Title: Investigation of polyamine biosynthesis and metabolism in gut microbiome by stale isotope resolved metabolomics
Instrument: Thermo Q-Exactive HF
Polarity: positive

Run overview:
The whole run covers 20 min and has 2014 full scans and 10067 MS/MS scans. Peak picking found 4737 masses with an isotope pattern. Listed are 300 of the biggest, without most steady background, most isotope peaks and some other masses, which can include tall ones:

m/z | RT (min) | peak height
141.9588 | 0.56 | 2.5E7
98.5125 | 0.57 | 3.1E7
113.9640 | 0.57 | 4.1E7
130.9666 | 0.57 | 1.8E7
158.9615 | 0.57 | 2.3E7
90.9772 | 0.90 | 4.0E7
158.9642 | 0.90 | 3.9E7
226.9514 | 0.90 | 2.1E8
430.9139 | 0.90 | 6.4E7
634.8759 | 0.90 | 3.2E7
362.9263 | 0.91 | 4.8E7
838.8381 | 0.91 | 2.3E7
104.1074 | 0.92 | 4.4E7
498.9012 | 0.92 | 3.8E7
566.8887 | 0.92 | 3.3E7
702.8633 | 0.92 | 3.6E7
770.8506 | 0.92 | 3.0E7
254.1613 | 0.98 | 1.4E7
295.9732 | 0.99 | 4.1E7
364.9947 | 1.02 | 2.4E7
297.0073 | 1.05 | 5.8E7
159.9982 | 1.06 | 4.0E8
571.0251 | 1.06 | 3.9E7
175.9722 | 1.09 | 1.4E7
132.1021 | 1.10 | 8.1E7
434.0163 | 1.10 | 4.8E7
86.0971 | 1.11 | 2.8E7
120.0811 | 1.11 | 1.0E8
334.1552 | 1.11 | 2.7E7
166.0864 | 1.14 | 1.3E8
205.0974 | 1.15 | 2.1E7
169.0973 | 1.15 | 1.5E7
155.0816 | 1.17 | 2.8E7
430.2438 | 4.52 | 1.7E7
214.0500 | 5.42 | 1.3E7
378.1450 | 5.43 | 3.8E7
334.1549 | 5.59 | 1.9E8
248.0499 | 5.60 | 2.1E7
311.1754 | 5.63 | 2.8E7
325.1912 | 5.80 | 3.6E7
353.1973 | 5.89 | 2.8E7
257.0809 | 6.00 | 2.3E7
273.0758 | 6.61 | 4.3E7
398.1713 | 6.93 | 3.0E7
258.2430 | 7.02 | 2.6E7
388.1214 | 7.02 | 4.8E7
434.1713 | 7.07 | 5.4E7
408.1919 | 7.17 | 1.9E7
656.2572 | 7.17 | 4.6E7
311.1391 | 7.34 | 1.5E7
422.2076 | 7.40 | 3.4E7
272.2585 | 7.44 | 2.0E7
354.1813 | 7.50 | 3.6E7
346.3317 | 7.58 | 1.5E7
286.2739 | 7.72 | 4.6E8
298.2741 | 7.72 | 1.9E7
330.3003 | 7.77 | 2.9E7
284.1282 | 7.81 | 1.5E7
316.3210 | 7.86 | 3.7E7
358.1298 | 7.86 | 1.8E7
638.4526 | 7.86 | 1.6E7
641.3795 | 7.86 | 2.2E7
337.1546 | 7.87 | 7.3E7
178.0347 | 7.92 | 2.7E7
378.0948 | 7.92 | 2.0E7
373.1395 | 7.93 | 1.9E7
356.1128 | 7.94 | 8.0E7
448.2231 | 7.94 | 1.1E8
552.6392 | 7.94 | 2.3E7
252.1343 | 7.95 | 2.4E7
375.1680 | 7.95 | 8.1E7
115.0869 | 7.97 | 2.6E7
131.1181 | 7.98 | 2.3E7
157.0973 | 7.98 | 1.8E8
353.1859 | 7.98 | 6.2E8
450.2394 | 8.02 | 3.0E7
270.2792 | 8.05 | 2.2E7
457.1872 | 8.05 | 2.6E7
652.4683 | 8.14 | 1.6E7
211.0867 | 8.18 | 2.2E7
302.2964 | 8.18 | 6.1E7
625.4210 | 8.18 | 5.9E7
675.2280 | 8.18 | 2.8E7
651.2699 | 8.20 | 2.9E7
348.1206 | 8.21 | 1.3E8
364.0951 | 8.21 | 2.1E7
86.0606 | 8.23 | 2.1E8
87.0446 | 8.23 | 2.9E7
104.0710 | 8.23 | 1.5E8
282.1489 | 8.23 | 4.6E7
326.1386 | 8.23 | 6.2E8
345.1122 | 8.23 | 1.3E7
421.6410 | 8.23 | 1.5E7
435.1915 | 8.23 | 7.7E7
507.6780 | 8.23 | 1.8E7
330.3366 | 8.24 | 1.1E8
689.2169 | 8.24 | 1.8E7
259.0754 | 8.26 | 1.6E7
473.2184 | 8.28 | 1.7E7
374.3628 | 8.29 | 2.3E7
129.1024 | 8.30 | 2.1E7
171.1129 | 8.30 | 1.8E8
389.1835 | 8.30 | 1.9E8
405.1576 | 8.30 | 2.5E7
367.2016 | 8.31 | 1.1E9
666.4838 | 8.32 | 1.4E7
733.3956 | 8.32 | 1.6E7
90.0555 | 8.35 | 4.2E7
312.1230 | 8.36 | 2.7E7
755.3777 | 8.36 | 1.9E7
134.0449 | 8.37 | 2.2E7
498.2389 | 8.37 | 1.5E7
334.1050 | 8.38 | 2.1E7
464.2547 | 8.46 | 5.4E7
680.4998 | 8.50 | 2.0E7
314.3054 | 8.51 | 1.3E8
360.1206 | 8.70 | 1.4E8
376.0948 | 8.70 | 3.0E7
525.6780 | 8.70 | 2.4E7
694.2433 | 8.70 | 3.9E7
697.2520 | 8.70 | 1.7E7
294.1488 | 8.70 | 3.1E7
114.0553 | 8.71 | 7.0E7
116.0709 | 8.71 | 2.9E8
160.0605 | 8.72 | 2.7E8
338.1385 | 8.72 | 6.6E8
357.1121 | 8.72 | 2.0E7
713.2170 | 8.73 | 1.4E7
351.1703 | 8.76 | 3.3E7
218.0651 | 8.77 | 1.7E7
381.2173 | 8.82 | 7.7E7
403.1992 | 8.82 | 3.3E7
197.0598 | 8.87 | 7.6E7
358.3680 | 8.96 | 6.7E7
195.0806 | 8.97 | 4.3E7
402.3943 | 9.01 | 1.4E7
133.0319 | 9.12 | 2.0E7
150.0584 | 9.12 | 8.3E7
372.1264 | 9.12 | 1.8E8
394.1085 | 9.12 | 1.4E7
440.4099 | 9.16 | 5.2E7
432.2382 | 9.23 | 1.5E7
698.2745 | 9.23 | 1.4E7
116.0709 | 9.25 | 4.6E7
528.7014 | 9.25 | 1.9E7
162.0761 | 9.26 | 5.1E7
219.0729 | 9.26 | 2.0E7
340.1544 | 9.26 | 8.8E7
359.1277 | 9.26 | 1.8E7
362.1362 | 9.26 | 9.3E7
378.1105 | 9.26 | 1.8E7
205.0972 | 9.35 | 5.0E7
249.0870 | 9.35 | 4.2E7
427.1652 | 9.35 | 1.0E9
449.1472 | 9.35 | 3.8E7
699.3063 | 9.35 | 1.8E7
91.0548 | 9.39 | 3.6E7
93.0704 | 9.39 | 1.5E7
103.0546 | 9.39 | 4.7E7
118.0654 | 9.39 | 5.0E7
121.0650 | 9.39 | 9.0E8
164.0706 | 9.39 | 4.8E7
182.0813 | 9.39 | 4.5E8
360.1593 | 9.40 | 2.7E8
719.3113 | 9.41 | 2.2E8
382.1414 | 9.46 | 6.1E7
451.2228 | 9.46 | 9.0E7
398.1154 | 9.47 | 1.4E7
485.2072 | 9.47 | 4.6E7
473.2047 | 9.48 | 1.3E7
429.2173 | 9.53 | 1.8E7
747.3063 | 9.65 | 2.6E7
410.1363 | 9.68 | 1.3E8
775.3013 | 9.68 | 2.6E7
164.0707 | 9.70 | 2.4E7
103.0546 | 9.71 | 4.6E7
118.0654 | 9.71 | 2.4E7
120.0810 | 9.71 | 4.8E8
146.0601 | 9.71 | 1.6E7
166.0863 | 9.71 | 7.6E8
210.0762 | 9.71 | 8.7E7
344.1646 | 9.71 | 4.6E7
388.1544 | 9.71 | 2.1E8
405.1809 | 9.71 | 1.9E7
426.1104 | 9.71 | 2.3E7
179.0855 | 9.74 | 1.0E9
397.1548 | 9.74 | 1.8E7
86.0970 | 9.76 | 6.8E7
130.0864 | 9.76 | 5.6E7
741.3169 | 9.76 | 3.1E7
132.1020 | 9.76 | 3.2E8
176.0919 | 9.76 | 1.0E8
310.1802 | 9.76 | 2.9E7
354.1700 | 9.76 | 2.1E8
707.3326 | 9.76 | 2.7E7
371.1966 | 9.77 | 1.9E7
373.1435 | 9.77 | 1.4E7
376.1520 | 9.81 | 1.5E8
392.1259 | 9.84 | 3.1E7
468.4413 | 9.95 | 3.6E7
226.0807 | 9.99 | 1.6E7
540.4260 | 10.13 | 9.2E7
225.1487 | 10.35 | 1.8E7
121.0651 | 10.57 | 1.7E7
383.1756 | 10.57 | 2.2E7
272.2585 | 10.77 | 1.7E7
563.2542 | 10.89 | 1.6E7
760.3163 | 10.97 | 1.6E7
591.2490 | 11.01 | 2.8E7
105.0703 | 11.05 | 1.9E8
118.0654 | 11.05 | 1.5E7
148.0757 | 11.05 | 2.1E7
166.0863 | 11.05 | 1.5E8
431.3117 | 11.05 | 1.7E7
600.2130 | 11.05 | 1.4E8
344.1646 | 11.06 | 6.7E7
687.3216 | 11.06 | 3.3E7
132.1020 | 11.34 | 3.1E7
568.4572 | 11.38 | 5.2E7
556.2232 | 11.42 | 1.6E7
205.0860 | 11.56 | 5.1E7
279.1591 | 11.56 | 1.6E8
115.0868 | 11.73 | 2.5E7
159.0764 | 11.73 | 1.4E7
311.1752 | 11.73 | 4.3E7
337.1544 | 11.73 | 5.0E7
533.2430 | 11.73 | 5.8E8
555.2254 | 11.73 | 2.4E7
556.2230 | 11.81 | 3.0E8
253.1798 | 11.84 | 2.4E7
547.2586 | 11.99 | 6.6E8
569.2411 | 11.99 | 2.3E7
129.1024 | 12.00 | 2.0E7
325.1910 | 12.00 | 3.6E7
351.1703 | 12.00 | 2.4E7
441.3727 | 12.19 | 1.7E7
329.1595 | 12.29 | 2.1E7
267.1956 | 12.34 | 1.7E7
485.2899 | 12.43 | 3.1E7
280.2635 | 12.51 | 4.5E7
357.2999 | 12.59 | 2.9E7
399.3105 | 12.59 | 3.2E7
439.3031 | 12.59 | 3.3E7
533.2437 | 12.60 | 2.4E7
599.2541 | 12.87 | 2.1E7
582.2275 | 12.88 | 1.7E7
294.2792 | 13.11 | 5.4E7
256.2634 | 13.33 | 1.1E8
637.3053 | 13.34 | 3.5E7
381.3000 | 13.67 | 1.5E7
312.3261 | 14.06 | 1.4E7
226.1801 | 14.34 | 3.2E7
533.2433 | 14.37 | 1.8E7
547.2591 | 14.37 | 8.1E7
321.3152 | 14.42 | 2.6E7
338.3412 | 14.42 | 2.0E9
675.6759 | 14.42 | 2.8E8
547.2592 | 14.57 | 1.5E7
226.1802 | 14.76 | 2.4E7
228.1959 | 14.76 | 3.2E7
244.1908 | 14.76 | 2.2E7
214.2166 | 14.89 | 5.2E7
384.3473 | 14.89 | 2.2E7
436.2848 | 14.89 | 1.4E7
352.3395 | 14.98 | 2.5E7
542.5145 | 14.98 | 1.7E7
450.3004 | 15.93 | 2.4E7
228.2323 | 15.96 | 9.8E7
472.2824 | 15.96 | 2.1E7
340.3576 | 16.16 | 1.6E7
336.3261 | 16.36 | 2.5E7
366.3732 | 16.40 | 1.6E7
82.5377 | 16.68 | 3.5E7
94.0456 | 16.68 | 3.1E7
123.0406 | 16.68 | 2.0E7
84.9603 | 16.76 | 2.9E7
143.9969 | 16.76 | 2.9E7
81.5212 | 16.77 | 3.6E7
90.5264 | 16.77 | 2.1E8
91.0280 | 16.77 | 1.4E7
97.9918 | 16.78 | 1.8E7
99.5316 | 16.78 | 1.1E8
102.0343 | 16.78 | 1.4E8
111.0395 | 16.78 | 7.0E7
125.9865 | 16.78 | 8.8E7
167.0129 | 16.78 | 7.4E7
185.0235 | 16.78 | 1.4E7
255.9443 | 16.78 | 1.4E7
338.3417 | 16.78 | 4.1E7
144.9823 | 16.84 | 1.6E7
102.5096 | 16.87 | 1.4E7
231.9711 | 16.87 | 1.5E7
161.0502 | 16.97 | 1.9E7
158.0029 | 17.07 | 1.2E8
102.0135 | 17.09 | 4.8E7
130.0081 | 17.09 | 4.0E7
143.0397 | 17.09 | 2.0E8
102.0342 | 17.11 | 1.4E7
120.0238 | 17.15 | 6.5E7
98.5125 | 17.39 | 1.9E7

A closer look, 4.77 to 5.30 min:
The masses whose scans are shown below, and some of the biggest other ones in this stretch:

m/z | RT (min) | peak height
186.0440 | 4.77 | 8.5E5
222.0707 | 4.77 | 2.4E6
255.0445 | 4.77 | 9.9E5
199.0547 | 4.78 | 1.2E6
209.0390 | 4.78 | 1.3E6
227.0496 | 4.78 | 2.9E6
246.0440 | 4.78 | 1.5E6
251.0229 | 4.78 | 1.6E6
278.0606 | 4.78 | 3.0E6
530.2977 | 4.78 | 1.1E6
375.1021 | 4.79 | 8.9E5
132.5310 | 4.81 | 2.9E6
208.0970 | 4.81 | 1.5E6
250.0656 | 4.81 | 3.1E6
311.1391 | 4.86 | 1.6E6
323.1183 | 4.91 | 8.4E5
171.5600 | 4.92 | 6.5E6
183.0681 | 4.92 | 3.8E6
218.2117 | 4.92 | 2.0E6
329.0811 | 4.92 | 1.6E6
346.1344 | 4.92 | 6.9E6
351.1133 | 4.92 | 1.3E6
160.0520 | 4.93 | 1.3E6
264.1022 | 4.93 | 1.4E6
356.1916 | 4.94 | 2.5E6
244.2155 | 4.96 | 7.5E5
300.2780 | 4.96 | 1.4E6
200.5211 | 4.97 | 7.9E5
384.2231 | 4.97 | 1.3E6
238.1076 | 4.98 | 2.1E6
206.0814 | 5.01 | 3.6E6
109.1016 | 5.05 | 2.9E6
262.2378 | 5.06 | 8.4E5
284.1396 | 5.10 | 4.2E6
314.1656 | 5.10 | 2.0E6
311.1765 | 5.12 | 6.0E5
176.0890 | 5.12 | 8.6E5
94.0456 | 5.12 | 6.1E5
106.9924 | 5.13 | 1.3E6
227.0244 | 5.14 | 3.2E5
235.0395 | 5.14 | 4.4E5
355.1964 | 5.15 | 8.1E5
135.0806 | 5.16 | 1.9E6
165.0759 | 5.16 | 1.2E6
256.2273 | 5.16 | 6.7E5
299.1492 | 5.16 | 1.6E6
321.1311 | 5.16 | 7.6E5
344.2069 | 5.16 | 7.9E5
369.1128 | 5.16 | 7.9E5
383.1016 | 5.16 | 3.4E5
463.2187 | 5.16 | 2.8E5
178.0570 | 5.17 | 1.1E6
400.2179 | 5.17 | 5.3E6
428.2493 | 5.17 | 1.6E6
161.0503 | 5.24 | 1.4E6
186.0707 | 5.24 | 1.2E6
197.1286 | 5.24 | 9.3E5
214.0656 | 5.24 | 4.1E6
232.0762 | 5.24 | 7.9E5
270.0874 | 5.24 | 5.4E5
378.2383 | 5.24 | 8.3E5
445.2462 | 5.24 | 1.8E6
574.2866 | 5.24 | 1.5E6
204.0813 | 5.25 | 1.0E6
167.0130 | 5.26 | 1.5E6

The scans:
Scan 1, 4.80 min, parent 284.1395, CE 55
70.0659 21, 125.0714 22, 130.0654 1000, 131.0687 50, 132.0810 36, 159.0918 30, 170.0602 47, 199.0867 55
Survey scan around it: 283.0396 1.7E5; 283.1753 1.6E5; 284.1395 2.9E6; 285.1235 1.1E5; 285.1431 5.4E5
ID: C16H17N3O2, seen as [M+H]+. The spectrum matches cyclo(L-Trp-L-Pro), O=C1NC(Cc2c[nH]c3ccccc23)C(=O)N2CCCC12 (MSI level 2). (Carboxylic acids and derivatives).
Fragment ions: 125.0714 C6H9N2O+ | 130.0654 C9H8N+ indolylmethyl (quinolinium) | 132.0810 C9H10N+ (piece *Cc1c[nH]c2ccccc12) | 159.0918 C10H11N2+ tryptophan immonium | 170.0602 C11H8NO+

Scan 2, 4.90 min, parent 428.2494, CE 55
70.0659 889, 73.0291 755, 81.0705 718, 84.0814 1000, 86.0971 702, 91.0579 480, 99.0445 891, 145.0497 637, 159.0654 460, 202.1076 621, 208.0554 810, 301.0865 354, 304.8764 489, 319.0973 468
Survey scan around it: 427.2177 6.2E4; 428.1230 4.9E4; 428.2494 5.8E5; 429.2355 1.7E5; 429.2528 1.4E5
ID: By mass alone: 99.0445 C5H7O2+, 86.0971 C5H12N+, 84.0814 C5H10N+, 81.0705 C6H9+, 73.0291 C3H5O2+, 70.0659 C4H8N+. Commonly read as 86.0971 (leucine or isoleucine immonium), 84.0814 (lysine or pipecolate immonium), 70.0659 (proline immonium), though other structures fit. Candidate ion formulas, none certain: C18H38NO10+, score 0.48.

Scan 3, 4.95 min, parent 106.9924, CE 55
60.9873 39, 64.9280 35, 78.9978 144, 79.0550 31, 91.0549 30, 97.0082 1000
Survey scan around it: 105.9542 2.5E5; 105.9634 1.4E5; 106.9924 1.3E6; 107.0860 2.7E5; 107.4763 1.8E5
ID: Reads as aluminium adduct ion (AlCH4O4+).

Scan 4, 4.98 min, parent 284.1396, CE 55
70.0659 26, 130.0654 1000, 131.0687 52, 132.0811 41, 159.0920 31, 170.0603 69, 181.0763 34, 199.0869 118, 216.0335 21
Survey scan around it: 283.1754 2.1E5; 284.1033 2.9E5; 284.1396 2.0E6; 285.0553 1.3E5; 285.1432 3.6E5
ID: C16H17N3O2, seen as [M+H]+. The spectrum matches cyclo(L-Trp-L-Pro), O=C1NC(Cc2c[nH]c3ccccc23)C(=O)N2CCCC12 (MSI level 2). Belongs to Carboxylic acids and derivatives.
Fragment ions: 130.0654 C9H8N+ indolylmethyl (quinolinium) | 132.0811 C9H10N+ (piece *Cc1c[nH]c2ccccc12) | 159.0920 C10H11N2+ tryptophan immonium | 170.0603 C11H8NO+

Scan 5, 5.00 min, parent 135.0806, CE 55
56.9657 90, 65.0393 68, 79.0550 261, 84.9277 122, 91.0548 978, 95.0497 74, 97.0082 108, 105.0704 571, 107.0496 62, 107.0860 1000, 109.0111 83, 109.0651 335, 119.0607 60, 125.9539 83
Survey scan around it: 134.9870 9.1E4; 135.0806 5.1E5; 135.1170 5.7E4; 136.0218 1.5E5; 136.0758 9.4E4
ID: Composition C9H11O+; not identified further. Class: Benzene and substituted derivatives.
Fragment ions: 65.0393 C5H5+ (loss of C4H6O) | 79.0550 C6H7+ (loss of C3H4O) | 91.0548 C7H7+ (loss of C2H4O) | 95.0497 C6H7O+ (loss of C3H4) | 105.0704 C8H9+ (loss of CH2O) | 107.0496 C7H7O+ (loss of C2H4) | 107.0860 C8H11+ (loss of CO) | 109.0651 C7H9O+ (loss of C2H2)

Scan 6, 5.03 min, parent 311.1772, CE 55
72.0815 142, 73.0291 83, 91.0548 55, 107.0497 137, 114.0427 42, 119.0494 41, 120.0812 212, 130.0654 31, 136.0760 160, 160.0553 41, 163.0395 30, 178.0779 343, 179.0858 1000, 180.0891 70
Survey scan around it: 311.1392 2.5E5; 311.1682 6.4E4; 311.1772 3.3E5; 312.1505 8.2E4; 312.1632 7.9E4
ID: Tentatively NCCCCNC(=O)OCC1c2ccccc2-c2ccccc21 (C19H22N2O2, [M+H]+). Class: Fluorenes.
Fragment ions: 72.0815 C4H10N+ | 73.0291 C3H5O2+ | 91.0548 C7H7+ | 107.0497 C7H7O+ | 119.0494 C8H7O+ | 120.0812 C8H10N+ | 136.0760 C8H10NO+ | 178.0779 C14H10+• | 179.0858 C14H11+
Chance of each structure for C19H22N2O2 [M+H]+: 61% NCCCCNC(=O)OCC1c2ccccc2-c2ccccc21 | 39% none of these

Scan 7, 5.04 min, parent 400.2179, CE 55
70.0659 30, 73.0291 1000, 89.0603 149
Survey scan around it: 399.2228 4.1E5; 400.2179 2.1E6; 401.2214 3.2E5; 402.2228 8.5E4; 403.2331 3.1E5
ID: Ion formula probably C16H34NO10+.
Fragment ions: 73.0291 C3H5O2+ | 89.0603 C4H9O2+
Chance of each structure for C16H30O10 [M+NH4]+: 39% O=C(O)CCOCCOCCOCCOCCOCCOCCC(=O)O | 4% bis[2-[2-(2-hydroxyethoxy)ethoxy]ethyl] butanedioate, O=C(CCC(=O)OCCOCCOCCO)OCCOCCOCCO | 57% none of these

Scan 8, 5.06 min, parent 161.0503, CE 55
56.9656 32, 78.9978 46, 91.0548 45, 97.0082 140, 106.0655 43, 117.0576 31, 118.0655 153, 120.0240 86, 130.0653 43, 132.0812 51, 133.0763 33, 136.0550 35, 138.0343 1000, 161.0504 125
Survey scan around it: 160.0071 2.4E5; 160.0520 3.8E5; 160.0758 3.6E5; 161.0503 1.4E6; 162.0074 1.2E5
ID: Unassigned.

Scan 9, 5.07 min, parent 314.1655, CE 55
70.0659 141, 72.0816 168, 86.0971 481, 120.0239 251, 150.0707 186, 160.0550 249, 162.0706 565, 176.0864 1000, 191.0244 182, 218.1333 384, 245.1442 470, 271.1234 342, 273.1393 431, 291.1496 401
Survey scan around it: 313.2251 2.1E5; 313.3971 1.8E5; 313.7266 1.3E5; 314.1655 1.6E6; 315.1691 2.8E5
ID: By mass alone: 86.0971 C5H12N+, 72.0816 C4H10N+, 70.0659 C4H8N+. Commonly read as 86.0971 (leucine or isoleucine immonium), though other structures fit.

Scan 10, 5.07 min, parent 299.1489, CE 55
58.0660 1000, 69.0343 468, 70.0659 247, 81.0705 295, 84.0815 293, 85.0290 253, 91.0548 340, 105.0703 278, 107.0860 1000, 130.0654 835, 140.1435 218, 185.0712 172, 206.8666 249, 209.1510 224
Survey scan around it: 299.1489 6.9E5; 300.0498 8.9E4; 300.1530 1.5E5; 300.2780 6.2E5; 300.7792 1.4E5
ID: By mass alone: 130.0654 C9H8N+, 107.0860 C8H11+, 105.0703 C8H9+, 91.0548 C7H7+, 85.0290 C4H5O2+, 84.0815 C5H10N+, 81.0705 C6H9+, 70.0659 C4H8N+, 69.0343 C4H5O+. Commonly read as 130.0654 (indole methylene), 91.0548 (benzyl or tropylium), 84.0815 (lysine or pipecolate immonium), though other structures fit.

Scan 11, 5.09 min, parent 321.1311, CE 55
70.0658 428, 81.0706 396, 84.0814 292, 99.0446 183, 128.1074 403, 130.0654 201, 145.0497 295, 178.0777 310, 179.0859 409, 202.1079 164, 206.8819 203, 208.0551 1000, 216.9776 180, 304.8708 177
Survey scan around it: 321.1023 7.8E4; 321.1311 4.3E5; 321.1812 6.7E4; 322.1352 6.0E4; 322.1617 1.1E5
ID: By mass alone: 130.0654 C9H8N+, 128.1074 C7H14NO+, 99.0446 C5H7O2+, 84.0814 C5H10N+, 81.0706 C6H9+, 70.0658 C4H8N+. Commonly read as 130.0654 (indole methylene), 84.0814 (lysine or pipecolate immonium), 70.0658 (proline immonium), though other structures fit.

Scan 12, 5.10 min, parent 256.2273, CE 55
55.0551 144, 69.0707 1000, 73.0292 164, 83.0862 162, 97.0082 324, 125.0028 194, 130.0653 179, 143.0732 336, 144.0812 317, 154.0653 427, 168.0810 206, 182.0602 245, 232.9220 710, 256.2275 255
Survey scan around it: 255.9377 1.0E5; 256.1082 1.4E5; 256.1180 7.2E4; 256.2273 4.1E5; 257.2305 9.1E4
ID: Ion formula probably C15H30NO2+. Some main peaks are unassigned, so the spectrum may be mixed.

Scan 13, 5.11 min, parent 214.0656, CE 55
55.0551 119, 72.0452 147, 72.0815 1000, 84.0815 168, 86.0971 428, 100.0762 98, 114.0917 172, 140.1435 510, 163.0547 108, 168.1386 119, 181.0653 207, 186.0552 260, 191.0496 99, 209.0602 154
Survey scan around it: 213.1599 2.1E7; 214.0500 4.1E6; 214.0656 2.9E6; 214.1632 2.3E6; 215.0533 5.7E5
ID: By mass alone: 114.0917 C6H12NO+, 100.0762 C5H10NO+, 84.0815 C5H10N+, 72.0815 C4H10N+, 72.0452 C3H6NO+. Commonly read as 84.0815 (lysine or pipecolate immonium), though other structures fit. The spectrum may be mixed.

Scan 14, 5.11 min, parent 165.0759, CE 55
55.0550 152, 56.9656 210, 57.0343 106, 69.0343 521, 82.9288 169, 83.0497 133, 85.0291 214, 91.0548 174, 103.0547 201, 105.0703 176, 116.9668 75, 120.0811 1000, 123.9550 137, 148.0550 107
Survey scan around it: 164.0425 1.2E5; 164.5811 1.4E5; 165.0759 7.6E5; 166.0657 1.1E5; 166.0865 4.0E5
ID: By mass alone: 57.0343 C3H5O+, 55.0550 C4H7+.

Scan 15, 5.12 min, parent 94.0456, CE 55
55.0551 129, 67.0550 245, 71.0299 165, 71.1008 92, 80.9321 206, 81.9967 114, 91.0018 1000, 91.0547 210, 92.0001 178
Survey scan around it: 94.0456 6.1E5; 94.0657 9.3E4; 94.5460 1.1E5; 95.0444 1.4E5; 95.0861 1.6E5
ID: Unknown.

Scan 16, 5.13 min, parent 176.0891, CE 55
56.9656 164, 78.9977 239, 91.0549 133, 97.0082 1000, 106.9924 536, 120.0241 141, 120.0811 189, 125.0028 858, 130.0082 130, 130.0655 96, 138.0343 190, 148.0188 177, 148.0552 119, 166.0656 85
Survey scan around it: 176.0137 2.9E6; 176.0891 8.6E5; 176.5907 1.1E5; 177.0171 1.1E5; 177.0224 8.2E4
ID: Not annotated. The spectrum may be mixed.

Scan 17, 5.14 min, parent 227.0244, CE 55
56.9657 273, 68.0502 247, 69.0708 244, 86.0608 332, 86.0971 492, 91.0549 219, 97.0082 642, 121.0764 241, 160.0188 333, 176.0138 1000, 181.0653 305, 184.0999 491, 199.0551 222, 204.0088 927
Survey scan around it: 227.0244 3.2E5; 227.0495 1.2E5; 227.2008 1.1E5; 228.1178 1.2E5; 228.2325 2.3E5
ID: By mass alone: 91.0549 C7H7+, 69.0708 C5H9+, 68.0502 C4H6N+. Commonly read as 91.0549 (benzyl or tropylium), though other structures fit. The spectrum may be mixed.

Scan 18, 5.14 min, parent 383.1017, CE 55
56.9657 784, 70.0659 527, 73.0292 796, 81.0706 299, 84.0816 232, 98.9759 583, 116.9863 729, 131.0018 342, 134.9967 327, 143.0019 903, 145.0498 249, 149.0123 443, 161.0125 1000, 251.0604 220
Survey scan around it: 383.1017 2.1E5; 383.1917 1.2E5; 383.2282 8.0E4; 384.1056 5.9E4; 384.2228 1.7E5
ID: Ion formula probably C21H16N2NaO4+. This ion alone may not settle the call.

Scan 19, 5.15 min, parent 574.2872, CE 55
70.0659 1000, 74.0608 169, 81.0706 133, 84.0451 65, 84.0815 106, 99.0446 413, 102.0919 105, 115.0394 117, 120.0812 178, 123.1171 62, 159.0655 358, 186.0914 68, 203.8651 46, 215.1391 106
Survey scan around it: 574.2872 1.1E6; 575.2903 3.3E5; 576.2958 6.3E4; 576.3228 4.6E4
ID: Ion formula probably C27H44NO12+. A better scan would help confirm this.
Fragment ions: 81.0706 C6H9+ | 99.0446 C5H7O2+ | 115.0394 C5H7O3+ | 123.1171 C9H15+ | 159.0655 C7H11O4+ | 186.0914 C12H12NO+

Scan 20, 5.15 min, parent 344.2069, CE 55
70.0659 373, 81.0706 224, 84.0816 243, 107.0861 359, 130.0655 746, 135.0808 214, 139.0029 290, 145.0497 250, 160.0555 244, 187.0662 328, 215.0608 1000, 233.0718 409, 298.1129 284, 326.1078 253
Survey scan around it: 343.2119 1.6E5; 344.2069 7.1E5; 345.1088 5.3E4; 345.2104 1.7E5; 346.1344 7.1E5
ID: By mass alone: 135.0808 C9H11O+, 130.0655 C9H8N+, 107.0861 C8H11+, 84.0816 C5H10N+, 81.0706 C6H9+, 70.0659 C4H8N+. Commonly read as 130.0655 (indole methylene), 84.0816 (lysine or pipecolate immonium), 70.0659 (proline immonium), though other structures fit.

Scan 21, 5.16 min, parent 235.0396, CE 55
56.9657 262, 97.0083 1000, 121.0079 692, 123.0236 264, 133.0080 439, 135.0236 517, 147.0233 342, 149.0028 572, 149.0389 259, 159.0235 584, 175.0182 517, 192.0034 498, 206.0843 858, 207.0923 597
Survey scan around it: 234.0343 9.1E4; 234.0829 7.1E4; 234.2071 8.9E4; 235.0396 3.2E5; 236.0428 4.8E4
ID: Reads as calcium adduct ion (CaC9H11N2O3+).

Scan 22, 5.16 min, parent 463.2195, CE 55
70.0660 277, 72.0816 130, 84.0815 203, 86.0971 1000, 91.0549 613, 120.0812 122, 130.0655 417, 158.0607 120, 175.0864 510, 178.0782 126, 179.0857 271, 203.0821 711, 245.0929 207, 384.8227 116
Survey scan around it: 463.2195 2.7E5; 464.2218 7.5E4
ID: By mass alone: 130.0655 C9H8N+, 120.0812 C8H10N+, 91.0549 C7H7+, 86.0971 C5H12N+, 84.0815 C5H10N+, 72.0816 C4H10N+, 70.0660 C4H8N+. Commonly read as 130.0655 (indole methylene), 91.0549 (benzyl or tropylium), 86.0971 (leucine or isoleucine immonium), though other structures fit.

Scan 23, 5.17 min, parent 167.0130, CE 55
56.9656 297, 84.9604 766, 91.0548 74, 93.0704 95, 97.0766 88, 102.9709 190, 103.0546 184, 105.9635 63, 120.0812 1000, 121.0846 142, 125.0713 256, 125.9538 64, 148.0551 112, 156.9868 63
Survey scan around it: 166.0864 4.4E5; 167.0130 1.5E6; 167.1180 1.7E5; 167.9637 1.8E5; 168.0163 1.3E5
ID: No confident match or formula.

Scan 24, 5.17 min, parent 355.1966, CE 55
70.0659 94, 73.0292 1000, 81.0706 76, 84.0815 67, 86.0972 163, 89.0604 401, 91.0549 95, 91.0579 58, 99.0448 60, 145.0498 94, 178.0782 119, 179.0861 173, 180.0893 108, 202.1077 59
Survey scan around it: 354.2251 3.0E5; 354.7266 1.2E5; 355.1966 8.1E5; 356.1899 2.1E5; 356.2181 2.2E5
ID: By mass alone: 99.0448 C5H7O2+, 91.0549 C7H7+, 89.0604 C4H9O2+, 86.0972 C5H12N+, 84.0815 C5H10N+, 81.0706 C6H9+, 73.0292 C3H5O2+, 70.0659 C4H8N+. Commonly read as 89.0604 (polyethylene glycol unit), 86.0972 (leucine or isoleucine immonium), though other structures fit.

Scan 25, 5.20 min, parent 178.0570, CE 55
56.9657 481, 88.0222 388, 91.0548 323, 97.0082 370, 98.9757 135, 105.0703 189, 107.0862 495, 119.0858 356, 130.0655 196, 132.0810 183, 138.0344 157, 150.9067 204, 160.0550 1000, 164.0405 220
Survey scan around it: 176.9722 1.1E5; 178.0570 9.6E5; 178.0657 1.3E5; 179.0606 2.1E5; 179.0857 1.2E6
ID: By mass alone: 132.0810 C9H10N+, 130.0655 C9H8N+, 105.0703 C8H9+. Commonly read as 130.0655 (indole methylene), though other structures fit.

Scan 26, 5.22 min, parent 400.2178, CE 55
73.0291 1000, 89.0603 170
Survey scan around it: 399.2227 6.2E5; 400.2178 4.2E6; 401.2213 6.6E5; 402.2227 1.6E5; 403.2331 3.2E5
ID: Ion formula probably C16H34NO10+.
Fragment ions: 73.0291 C3H5O2+ | 89.0603 C4H9O2+
Chance of each structure for C16H30O10 [M+NH4]+: 38% O=C(O)CCOCCOCCOCCOCCOCCOCCC(=O)O | 3% O=COCCOCCOCCOCCOCCOCCOCCOC=O (in silico) | 59% none of these

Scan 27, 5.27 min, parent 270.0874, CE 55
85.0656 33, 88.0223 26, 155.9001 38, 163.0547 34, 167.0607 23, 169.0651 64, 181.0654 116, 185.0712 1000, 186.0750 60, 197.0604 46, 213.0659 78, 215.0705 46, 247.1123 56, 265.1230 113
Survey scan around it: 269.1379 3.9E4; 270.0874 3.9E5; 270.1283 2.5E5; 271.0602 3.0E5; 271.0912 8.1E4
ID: Ion formula probably C14H12N3O3+. The call may need more than this one scan.
Fragment ions: 169.0651 C12H9O+ | 181.0654 C13H9O+ (loss of CH3N3O2) | 185.0712 C11H9N2O+ (loss of C3H3NO2) | 197.0604 C13H9O2+ (loss of CH3N3O) | 213.0659 C12H9N2O2+ (loss of C2H3NO) | 215.0705 C13H11O3+ (loss of CHN3)

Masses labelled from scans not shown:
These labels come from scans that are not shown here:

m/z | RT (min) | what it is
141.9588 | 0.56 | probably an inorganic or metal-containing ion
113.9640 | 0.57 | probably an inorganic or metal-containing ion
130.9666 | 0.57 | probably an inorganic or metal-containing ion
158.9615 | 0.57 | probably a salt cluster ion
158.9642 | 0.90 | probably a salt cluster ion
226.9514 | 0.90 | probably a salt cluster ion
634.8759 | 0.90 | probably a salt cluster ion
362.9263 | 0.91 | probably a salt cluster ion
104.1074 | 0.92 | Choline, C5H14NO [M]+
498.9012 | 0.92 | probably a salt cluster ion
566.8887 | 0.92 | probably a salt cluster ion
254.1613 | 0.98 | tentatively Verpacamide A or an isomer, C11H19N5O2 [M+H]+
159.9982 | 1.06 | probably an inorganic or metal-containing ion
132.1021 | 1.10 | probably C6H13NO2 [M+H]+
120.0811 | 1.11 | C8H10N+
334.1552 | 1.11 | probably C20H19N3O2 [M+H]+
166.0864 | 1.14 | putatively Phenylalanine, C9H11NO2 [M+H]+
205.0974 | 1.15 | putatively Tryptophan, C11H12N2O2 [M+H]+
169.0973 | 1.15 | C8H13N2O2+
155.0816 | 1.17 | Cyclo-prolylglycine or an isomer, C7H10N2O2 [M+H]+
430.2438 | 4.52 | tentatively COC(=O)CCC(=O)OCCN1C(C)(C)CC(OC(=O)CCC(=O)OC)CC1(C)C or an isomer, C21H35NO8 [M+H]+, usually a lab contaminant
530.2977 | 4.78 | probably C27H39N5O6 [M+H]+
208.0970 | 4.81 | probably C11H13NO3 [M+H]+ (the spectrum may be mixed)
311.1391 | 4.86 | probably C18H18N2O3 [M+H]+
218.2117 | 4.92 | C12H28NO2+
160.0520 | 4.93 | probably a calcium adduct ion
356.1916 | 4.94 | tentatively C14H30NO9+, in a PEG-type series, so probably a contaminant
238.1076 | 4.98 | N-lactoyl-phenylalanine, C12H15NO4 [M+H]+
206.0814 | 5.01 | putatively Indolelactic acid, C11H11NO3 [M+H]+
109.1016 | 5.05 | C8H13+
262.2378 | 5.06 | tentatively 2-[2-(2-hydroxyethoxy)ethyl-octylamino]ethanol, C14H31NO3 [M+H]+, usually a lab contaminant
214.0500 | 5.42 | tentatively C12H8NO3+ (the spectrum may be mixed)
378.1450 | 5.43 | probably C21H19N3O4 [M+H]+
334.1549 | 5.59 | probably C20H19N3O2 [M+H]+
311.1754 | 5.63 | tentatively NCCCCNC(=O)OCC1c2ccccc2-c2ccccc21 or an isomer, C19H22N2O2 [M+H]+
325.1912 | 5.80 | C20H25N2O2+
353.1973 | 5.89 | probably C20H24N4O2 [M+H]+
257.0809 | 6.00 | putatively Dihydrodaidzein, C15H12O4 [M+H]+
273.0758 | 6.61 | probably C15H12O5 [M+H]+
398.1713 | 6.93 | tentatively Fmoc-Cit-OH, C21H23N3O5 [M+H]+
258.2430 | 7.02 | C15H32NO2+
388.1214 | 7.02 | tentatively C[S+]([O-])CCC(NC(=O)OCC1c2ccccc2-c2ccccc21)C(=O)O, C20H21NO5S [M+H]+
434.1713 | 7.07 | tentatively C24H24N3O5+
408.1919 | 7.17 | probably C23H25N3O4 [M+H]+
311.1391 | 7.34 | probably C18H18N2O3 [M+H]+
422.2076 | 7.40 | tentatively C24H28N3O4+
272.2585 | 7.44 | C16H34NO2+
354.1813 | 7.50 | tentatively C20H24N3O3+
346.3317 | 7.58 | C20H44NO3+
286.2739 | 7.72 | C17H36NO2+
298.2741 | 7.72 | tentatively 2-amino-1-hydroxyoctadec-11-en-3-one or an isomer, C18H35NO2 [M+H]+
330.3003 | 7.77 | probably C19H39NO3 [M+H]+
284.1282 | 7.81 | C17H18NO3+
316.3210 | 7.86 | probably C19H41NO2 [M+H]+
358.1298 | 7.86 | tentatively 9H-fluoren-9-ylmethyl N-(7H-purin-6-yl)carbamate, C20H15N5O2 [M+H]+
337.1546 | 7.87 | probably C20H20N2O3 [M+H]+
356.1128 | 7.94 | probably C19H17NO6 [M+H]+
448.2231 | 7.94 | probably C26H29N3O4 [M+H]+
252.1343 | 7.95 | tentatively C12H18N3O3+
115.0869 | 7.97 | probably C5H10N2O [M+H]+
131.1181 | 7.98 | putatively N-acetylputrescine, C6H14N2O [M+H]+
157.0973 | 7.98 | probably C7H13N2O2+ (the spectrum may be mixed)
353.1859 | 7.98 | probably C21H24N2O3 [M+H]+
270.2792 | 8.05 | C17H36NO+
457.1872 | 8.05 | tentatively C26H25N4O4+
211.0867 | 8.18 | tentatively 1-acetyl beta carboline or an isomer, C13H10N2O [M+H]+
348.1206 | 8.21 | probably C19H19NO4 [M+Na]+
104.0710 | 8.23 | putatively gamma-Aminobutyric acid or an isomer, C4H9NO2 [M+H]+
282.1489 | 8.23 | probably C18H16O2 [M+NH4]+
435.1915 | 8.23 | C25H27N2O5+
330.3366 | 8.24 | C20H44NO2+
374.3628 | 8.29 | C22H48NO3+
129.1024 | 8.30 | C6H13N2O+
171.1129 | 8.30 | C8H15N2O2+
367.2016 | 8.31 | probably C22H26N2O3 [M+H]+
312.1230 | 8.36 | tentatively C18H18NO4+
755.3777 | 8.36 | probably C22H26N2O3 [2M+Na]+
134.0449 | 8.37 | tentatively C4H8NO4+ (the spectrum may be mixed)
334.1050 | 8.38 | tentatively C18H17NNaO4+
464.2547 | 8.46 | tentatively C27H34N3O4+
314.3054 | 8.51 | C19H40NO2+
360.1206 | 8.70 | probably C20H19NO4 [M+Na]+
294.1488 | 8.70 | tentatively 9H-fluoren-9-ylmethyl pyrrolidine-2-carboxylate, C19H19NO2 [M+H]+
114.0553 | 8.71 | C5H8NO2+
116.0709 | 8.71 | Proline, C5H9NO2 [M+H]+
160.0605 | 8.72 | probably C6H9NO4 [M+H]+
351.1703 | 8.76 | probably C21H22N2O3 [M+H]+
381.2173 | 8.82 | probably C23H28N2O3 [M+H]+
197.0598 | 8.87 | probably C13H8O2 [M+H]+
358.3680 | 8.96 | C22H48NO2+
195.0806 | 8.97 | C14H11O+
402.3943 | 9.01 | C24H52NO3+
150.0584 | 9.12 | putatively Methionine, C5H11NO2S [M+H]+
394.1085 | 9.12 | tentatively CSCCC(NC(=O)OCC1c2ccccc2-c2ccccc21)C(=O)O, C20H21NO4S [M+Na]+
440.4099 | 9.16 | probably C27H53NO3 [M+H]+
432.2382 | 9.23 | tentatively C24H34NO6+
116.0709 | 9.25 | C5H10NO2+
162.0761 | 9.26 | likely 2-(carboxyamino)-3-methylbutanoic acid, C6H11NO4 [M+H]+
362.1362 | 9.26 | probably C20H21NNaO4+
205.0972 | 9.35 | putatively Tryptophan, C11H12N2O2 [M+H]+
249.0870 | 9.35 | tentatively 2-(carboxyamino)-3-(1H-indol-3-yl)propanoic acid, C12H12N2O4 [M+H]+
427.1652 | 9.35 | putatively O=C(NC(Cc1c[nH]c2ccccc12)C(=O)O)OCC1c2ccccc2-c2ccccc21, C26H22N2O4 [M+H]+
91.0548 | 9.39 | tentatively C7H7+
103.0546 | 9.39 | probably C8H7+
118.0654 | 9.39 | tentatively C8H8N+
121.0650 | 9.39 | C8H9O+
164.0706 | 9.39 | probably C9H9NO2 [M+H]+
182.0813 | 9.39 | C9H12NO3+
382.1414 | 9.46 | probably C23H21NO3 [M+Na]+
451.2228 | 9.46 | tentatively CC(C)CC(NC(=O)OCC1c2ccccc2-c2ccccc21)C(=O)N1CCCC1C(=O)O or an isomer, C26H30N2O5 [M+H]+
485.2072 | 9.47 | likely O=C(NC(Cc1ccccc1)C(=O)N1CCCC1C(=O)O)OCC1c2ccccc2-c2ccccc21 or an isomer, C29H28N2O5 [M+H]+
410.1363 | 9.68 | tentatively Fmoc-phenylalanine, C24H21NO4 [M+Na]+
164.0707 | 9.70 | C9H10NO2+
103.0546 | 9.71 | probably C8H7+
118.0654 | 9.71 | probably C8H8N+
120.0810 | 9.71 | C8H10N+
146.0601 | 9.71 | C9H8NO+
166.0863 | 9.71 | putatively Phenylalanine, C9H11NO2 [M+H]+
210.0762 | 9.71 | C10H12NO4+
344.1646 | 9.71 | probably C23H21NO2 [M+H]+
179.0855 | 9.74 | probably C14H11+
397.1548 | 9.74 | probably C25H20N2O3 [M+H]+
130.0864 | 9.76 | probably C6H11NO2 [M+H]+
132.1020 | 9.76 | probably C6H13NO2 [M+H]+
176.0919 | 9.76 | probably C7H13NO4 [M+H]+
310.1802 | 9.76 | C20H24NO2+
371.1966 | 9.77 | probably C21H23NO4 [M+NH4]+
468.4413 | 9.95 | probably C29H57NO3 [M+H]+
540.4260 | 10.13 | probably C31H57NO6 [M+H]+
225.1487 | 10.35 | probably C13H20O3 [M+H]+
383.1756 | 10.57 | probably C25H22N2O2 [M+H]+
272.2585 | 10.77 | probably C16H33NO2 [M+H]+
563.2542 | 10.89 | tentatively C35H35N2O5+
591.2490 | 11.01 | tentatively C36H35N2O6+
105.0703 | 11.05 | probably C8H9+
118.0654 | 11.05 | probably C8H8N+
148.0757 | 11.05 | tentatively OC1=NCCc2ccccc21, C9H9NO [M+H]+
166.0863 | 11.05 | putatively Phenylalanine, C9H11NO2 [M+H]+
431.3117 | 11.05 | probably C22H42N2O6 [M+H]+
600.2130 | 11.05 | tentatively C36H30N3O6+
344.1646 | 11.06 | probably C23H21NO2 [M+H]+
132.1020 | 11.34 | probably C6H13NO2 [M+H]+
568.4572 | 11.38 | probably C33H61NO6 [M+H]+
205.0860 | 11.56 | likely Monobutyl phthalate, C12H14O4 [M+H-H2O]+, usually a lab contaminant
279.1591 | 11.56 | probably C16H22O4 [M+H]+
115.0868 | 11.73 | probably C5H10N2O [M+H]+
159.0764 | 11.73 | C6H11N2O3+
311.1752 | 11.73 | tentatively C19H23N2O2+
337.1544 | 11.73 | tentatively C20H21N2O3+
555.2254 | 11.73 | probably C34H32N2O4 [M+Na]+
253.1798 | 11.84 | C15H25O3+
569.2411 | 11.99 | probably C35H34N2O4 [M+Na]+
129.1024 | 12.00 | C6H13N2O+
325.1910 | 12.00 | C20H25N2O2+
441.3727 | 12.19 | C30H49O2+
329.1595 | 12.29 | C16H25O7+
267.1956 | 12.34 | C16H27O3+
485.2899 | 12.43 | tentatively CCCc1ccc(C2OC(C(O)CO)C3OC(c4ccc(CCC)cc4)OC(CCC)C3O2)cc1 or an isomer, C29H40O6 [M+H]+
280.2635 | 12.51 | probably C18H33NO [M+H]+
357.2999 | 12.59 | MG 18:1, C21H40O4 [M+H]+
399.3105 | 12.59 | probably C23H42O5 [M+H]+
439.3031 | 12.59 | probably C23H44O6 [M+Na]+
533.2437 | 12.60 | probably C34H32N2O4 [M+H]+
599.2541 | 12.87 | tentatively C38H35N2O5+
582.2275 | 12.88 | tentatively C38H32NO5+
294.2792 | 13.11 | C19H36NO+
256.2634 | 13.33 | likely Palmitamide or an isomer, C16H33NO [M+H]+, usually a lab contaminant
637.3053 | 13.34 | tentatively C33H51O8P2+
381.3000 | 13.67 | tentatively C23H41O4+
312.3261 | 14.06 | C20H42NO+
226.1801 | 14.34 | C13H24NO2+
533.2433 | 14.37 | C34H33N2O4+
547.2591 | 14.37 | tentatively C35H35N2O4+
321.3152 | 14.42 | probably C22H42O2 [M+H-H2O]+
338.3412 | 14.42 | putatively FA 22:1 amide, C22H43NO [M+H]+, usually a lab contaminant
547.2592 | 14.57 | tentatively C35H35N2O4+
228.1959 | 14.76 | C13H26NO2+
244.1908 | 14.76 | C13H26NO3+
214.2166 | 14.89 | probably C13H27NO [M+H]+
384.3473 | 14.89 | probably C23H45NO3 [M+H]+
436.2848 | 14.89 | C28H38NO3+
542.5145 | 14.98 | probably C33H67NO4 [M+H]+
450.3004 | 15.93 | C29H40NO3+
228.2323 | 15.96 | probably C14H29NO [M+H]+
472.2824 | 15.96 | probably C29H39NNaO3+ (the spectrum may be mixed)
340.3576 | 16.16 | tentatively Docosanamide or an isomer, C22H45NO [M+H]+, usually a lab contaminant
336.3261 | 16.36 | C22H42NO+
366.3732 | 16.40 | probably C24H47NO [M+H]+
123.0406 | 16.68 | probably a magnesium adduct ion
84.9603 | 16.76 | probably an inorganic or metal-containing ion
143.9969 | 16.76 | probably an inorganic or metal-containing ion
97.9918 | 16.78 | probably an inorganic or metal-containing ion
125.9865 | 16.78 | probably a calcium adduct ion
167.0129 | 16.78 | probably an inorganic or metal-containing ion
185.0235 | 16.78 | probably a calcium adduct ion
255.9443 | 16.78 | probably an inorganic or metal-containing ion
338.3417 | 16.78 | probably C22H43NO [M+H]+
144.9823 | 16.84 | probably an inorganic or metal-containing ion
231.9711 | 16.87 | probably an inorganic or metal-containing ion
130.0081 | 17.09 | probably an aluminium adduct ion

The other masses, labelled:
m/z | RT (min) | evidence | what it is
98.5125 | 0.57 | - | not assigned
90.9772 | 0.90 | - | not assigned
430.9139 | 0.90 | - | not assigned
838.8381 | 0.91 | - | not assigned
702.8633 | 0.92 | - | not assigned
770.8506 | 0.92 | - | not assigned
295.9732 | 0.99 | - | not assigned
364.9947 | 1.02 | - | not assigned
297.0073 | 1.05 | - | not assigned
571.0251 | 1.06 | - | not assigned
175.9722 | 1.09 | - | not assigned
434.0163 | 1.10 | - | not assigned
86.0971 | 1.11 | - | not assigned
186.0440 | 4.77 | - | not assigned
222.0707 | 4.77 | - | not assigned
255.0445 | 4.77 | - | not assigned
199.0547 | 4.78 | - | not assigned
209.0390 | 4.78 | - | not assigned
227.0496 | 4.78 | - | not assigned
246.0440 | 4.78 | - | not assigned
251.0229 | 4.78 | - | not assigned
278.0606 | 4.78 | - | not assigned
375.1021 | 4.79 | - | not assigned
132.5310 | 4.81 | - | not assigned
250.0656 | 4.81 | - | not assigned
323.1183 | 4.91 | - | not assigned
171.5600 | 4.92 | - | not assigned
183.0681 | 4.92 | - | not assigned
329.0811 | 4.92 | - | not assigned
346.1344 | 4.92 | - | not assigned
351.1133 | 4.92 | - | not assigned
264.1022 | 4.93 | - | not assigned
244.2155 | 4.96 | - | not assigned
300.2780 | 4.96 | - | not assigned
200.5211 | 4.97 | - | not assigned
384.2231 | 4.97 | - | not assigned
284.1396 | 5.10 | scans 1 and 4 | putatively cyclo(L-Trp-L-Pro), C16H17N3O2 [M+H]+
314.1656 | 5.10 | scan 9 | not assigned
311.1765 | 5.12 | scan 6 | tentatively NCCCCNC(=O)OCC1c2ccccc2-c2ccccc21, C19H22N2O2 [M+H]+
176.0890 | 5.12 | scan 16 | not assigned
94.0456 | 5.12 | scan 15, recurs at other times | not assigned (perhaps background, or a peak's tail)
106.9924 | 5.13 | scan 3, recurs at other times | probably an aluminium adduct ion (perhaps background, or a peak's tail)
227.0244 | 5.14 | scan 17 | not assigned
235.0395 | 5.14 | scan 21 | probably a calcium adduct ion
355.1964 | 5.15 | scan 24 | not assigned
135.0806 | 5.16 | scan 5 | C9H11O+
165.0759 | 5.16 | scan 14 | not assigned
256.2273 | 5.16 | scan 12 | tentatively C15H30NO2+ (the spectrum may be mixed)
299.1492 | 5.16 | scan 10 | not assigned
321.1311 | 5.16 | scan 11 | not assigned
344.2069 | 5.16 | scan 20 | not assigned
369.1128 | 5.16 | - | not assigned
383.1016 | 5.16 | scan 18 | tentatively C21H16N2NaO4+
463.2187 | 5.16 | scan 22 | not assigned
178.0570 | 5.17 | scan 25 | not assigned
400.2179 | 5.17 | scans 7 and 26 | tentatively C16H34NO10+, in a PEG-type series, so probably a contaminant
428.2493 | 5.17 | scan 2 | not assigned
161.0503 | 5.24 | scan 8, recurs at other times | not assigned (perhaps background, or a peak's tail)
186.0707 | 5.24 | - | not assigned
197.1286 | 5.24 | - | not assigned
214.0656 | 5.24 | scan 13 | not assigned
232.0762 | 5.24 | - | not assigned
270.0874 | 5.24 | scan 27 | tentatively C14H12N3O3+
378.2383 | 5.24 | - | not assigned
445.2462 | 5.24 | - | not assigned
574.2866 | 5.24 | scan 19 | tentatively C27H44NO12+
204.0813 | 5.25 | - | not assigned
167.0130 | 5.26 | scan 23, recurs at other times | not assigned (perhaps background, or a peak's tail)
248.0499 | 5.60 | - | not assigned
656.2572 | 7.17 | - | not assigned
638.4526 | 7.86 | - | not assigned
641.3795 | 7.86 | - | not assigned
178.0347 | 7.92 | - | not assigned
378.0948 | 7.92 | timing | probably [M+Na]+ of the molecule that gives 356.1128 (C19H17NO6)
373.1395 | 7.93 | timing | probably [M+NH4]+ of the molecule that gives 356.1128 (C19H17NO6)
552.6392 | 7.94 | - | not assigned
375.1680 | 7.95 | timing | probably [M+Na]+ of the molecule that gives 353.1859 (C21H24N2O3)
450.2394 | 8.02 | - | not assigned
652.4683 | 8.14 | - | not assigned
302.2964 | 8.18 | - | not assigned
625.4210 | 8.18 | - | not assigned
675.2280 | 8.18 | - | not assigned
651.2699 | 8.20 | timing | probably [2M+H]+ of the molecule that gives 348.1206 (C19H19NO4)
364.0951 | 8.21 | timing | probably [M+K]+ of the molecule that gives 348.1206 (C19H19NO4)
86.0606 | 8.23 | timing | probably [M+H-H2O]+ of the molecule that gives 104.0710 (putatively gamma-Aminobutyric acid or an isomer)
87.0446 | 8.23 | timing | probably [M+H-NH3]+ of the molecule that gives 104.0710 (putatively gamma-Aminobutyric acid or an isomer)
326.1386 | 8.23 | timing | probably [M+H]+ of the molecule that gives 348.1206 (C19H19NO4)
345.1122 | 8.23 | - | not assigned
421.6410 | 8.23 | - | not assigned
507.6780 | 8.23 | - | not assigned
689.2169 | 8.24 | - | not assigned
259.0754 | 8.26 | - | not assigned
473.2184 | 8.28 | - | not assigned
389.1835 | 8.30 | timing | probably [M+Na]+ of the molecule that gives 367.2016 (C22H26N2O3)
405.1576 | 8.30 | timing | probably [M+K]+ of the molecule that gives 367.2016 (C22H26N2O3)
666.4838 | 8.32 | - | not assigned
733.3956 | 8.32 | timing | probably [2M+H]+ of the molecule that gives 367.2016 (C22H26N2O3)
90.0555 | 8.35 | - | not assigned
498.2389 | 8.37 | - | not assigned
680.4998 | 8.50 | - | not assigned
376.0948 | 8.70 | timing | probably [M+K]+ of the molecule that gives 360.1206 (C20H19NO4)
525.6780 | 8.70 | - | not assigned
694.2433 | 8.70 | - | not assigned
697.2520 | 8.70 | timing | probably [2M+Na]+ of the molecule that gives 360.1206 (C20H19NO4)
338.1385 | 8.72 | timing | probably [M+H]+ of the molecule that gives 360.1206 (C20H19NO4)
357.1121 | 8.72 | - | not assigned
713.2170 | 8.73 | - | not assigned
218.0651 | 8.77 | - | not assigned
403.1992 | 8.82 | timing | probably [M+Na]+ of the molecule that gives 381.2173 (C23H28N2O3)
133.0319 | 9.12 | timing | probably [M+H-NH3]+ of the molecule that gives 150.0584 (putatively Methionine)
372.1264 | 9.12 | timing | probably [M+H]+ of the molecule that gives 394.1085 (tentatively CSCCC(NC(=O)OCC1c2ccccc2-c2ccccc21)C(=O)O)
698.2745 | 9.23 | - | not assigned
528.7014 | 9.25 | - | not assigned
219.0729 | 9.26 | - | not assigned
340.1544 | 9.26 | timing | probably [M+H]+ of the molecule that gives 362.1362 (C20H21NO4)
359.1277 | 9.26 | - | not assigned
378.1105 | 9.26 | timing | probably [M+K]+ of the molecule that gives 362.1362 (C20H21NO4)
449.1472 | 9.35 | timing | probably [M+Na]+ of the molecule that gives 427.1652 (C26H22N2O4)
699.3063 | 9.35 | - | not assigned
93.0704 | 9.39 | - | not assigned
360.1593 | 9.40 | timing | probably [M+H]+ of the molecule that gives 382.1414 (C23H21NO3)
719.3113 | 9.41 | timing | probably [2M+H]+ of the molecule that gives 382.1414 (C23H21NO3)
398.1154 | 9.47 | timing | probably [M+K]+ of the molecule that gives 382.1414 (C23H21NO3)
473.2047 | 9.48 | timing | probably [M+Na]+ of the molecule that gives 451.2228 (C26H30N2O5)
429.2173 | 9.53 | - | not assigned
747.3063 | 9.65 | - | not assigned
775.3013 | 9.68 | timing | probably [2M+H]+ of the molecule that gives 410.1363 (tentatively Fmoc-phenylalanine)
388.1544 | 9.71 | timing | probably [M+H]+ of the molecule that gives 410.1363 (tentatively Fmoc-phenylalanine)
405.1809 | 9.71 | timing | probably [M+NH4]+ of the molecule that gives 410.1363 (tentatively Fmoc-phenylalanine)
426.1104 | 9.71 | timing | probably [M+K]+ of the molecule that gives 410.1363 (tentatively Fmoc-phenylalanine)
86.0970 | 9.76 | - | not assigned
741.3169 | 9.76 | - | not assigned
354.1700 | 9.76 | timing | probably [M+H]+ of the molecule that gives 371.1966 (C21H23NO4)
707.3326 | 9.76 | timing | probably [2M+H]+ of the molecule that gives 371.1966 (C21H23NO4)
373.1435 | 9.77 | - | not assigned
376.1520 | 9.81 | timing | probably [M+Na]+ of the molecule that gives 371.1966 (C21H23NO4)
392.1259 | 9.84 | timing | probably [M+K]+ of the molecule that gives 371.1966 (C21H23NO4)
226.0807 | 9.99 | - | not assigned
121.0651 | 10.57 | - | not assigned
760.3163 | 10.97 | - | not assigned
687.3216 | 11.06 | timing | probably [2M+H]+ of the molecule that gives 344.1646 (C23H21NO2)
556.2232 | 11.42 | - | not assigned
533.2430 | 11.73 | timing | probably [M+H]+ of the molecule that gives 555.2254 (C34H32N2O4)
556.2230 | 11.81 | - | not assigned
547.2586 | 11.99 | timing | probably [M+H]+ of the molecule that gives 569.2411 (C35H34N2O4)
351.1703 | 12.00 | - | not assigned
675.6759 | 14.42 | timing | probably [2M+H]+ of the molecule that gives 338.3412 (putatively FA 22:1 amide), usually a lab contaminant
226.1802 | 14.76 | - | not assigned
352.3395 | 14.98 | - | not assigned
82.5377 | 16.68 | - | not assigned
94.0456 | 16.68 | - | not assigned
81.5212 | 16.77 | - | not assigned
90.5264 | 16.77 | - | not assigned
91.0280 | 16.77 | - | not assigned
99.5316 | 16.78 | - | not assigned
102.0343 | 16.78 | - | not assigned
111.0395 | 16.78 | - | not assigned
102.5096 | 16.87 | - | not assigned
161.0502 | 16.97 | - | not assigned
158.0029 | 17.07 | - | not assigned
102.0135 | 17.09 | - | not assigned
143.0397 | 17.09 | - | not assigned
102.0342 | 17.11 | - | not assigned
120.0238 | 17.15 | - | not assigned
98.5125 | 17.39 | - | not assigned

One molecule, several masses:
- At 7.94 min, 3 masses probably come from one molecule, C19H17NO6: 356.1128 [M+H]+, 378.0948 [M+Na]+ and 373.1395 [M+NH4]+.
- At 7.98 min, 2 masses probably come from one molecule, C21H24N2O3: 353.1859 [M+H]+ and 375.1680 [M+Na]+.
- At 8.21 min, 4 masses probably come from one molecule, C19H19NO4: 348.1206 [M+Na]+, 326.1386 [M+H]+, 364.0951 [M+K]+ and 651.2699 [2M+H]+.
- At 8.23 min, 3 masses probably come from one molecule, putatively gamma-Aminobutyric acid or an isomer (C4H9NO2): 104.0710 [M+H]+, 86.0606 [M+H-H2O]+ and 87.0446 [M+H-NH3]+.
- At 8.31 min, 4 masses probably come from one molecule, C22H26N2O3: 367.2016 [M+H]+, 389.1835 [M+Na]+, 405.1576 [M+K]+ and 733.3956 [2M+H]+.
- At 8.70 min, 4 masses probably come from one molecule, C20H19NO4: 360.1206 [M+Na]+, 338.1385 [M+H]+, 376.0948 [M+K]+ and 697.2520 [2M+Na]+.
- At 8.82 min, 2 masses probably come from one molecule, C23H28N2O3: 381.2173 [M+H]+ and 403.1992 [M+Na]+.
- At 9.12 min, 2 masses probably come from one molecule, putatively Methionine (C5H11NO2S): 150.0584 [M+H]+ and 133.0319 [M+H-NH3]+.
- At 9.12 min, 2 masses probably come from one molecule, tentatively CSCCC(NC(=O)OCC1c2ccccc2-c2ccccc21)C(=O)O (C20H21NO4S): 394.1085 [M+Na]+ and 372.1264 [M+H]+.
- At 9.26 min, 3 masses probably come from one molecule, C20H21NO4: 362.1362 [M+Na]+, 340.1544 [M+H]+ and 378.1105 [M+K]+.
- At 9.35 min, 2 masses probably come from one molecule, putatively O=C(NC(Cc1c[nH]c2ccccc12)C(=O)O)OCC1c2ccccc2-c2ccccc21 (C26H22N2O4): 427.1652 [M+H]+ and 449.1472 [M+Na]+.
- At 9.46 min, 2 masses probably come from one molecule, tentatively CC(C)CC(NC(=O)OCC1c2ccccc2-c2ccccc21)C(=O)N1CCCC1C(=O)O or an isomer (C26H30N2O5): 451.2228 [M+H]+ and 473.2047 [M+Na]+.
- At 9.46 min, 4 masses probably come from one molecule, C23H21NO3: 382.1414 [M+Na]+, 360.1593 [M+H]+, 398.1154 [M+K]+ and 719.3113 [2M+H]+.
- At 9.68 min, 5 masses probably come from one molecule, tentatively Fmoc-phenylalanine (C24H21NO4): 410.1363 [M+Na]+, 388.1544 [M+H]+, 405.1809 [M+NH4]+, 426.1104 [M+K]+ and 775.3013 [2M+H]+.
- At 9.77 min, 5 masses probably come from one molecule, C21H23NO4: 371.1966 [M+NH4]+, 354.1700 [M+H]+, 376.1520 [M+Na]+, 392.1259 [M+K]+ and 707.3326 [2M+H]+.
- At 11.06 min, 2 masses probably come from one molecule, C23H21NO2: 344.1646 [M+H]+ and 687.3216 [2M+H]+.
- At 11.73 min, 2 masses probably come from one molecule, C34H32N2O4: 555.2254 [M+Na]+ and 533.2430 [M+H]+.
- At 11.99 min, 2 masses probably come from one molecule, C35H34N2O4: 569.2411 [M+Na]+ and 547.2586 [M+H]+.
- At 14.42 min, 2 masses probably come from one molecule, putatively FA 22:1 amide (C22H43NO), usually a lab contaminant: 338.3412 [M+H]+ and 675.6759 [2M+H]+.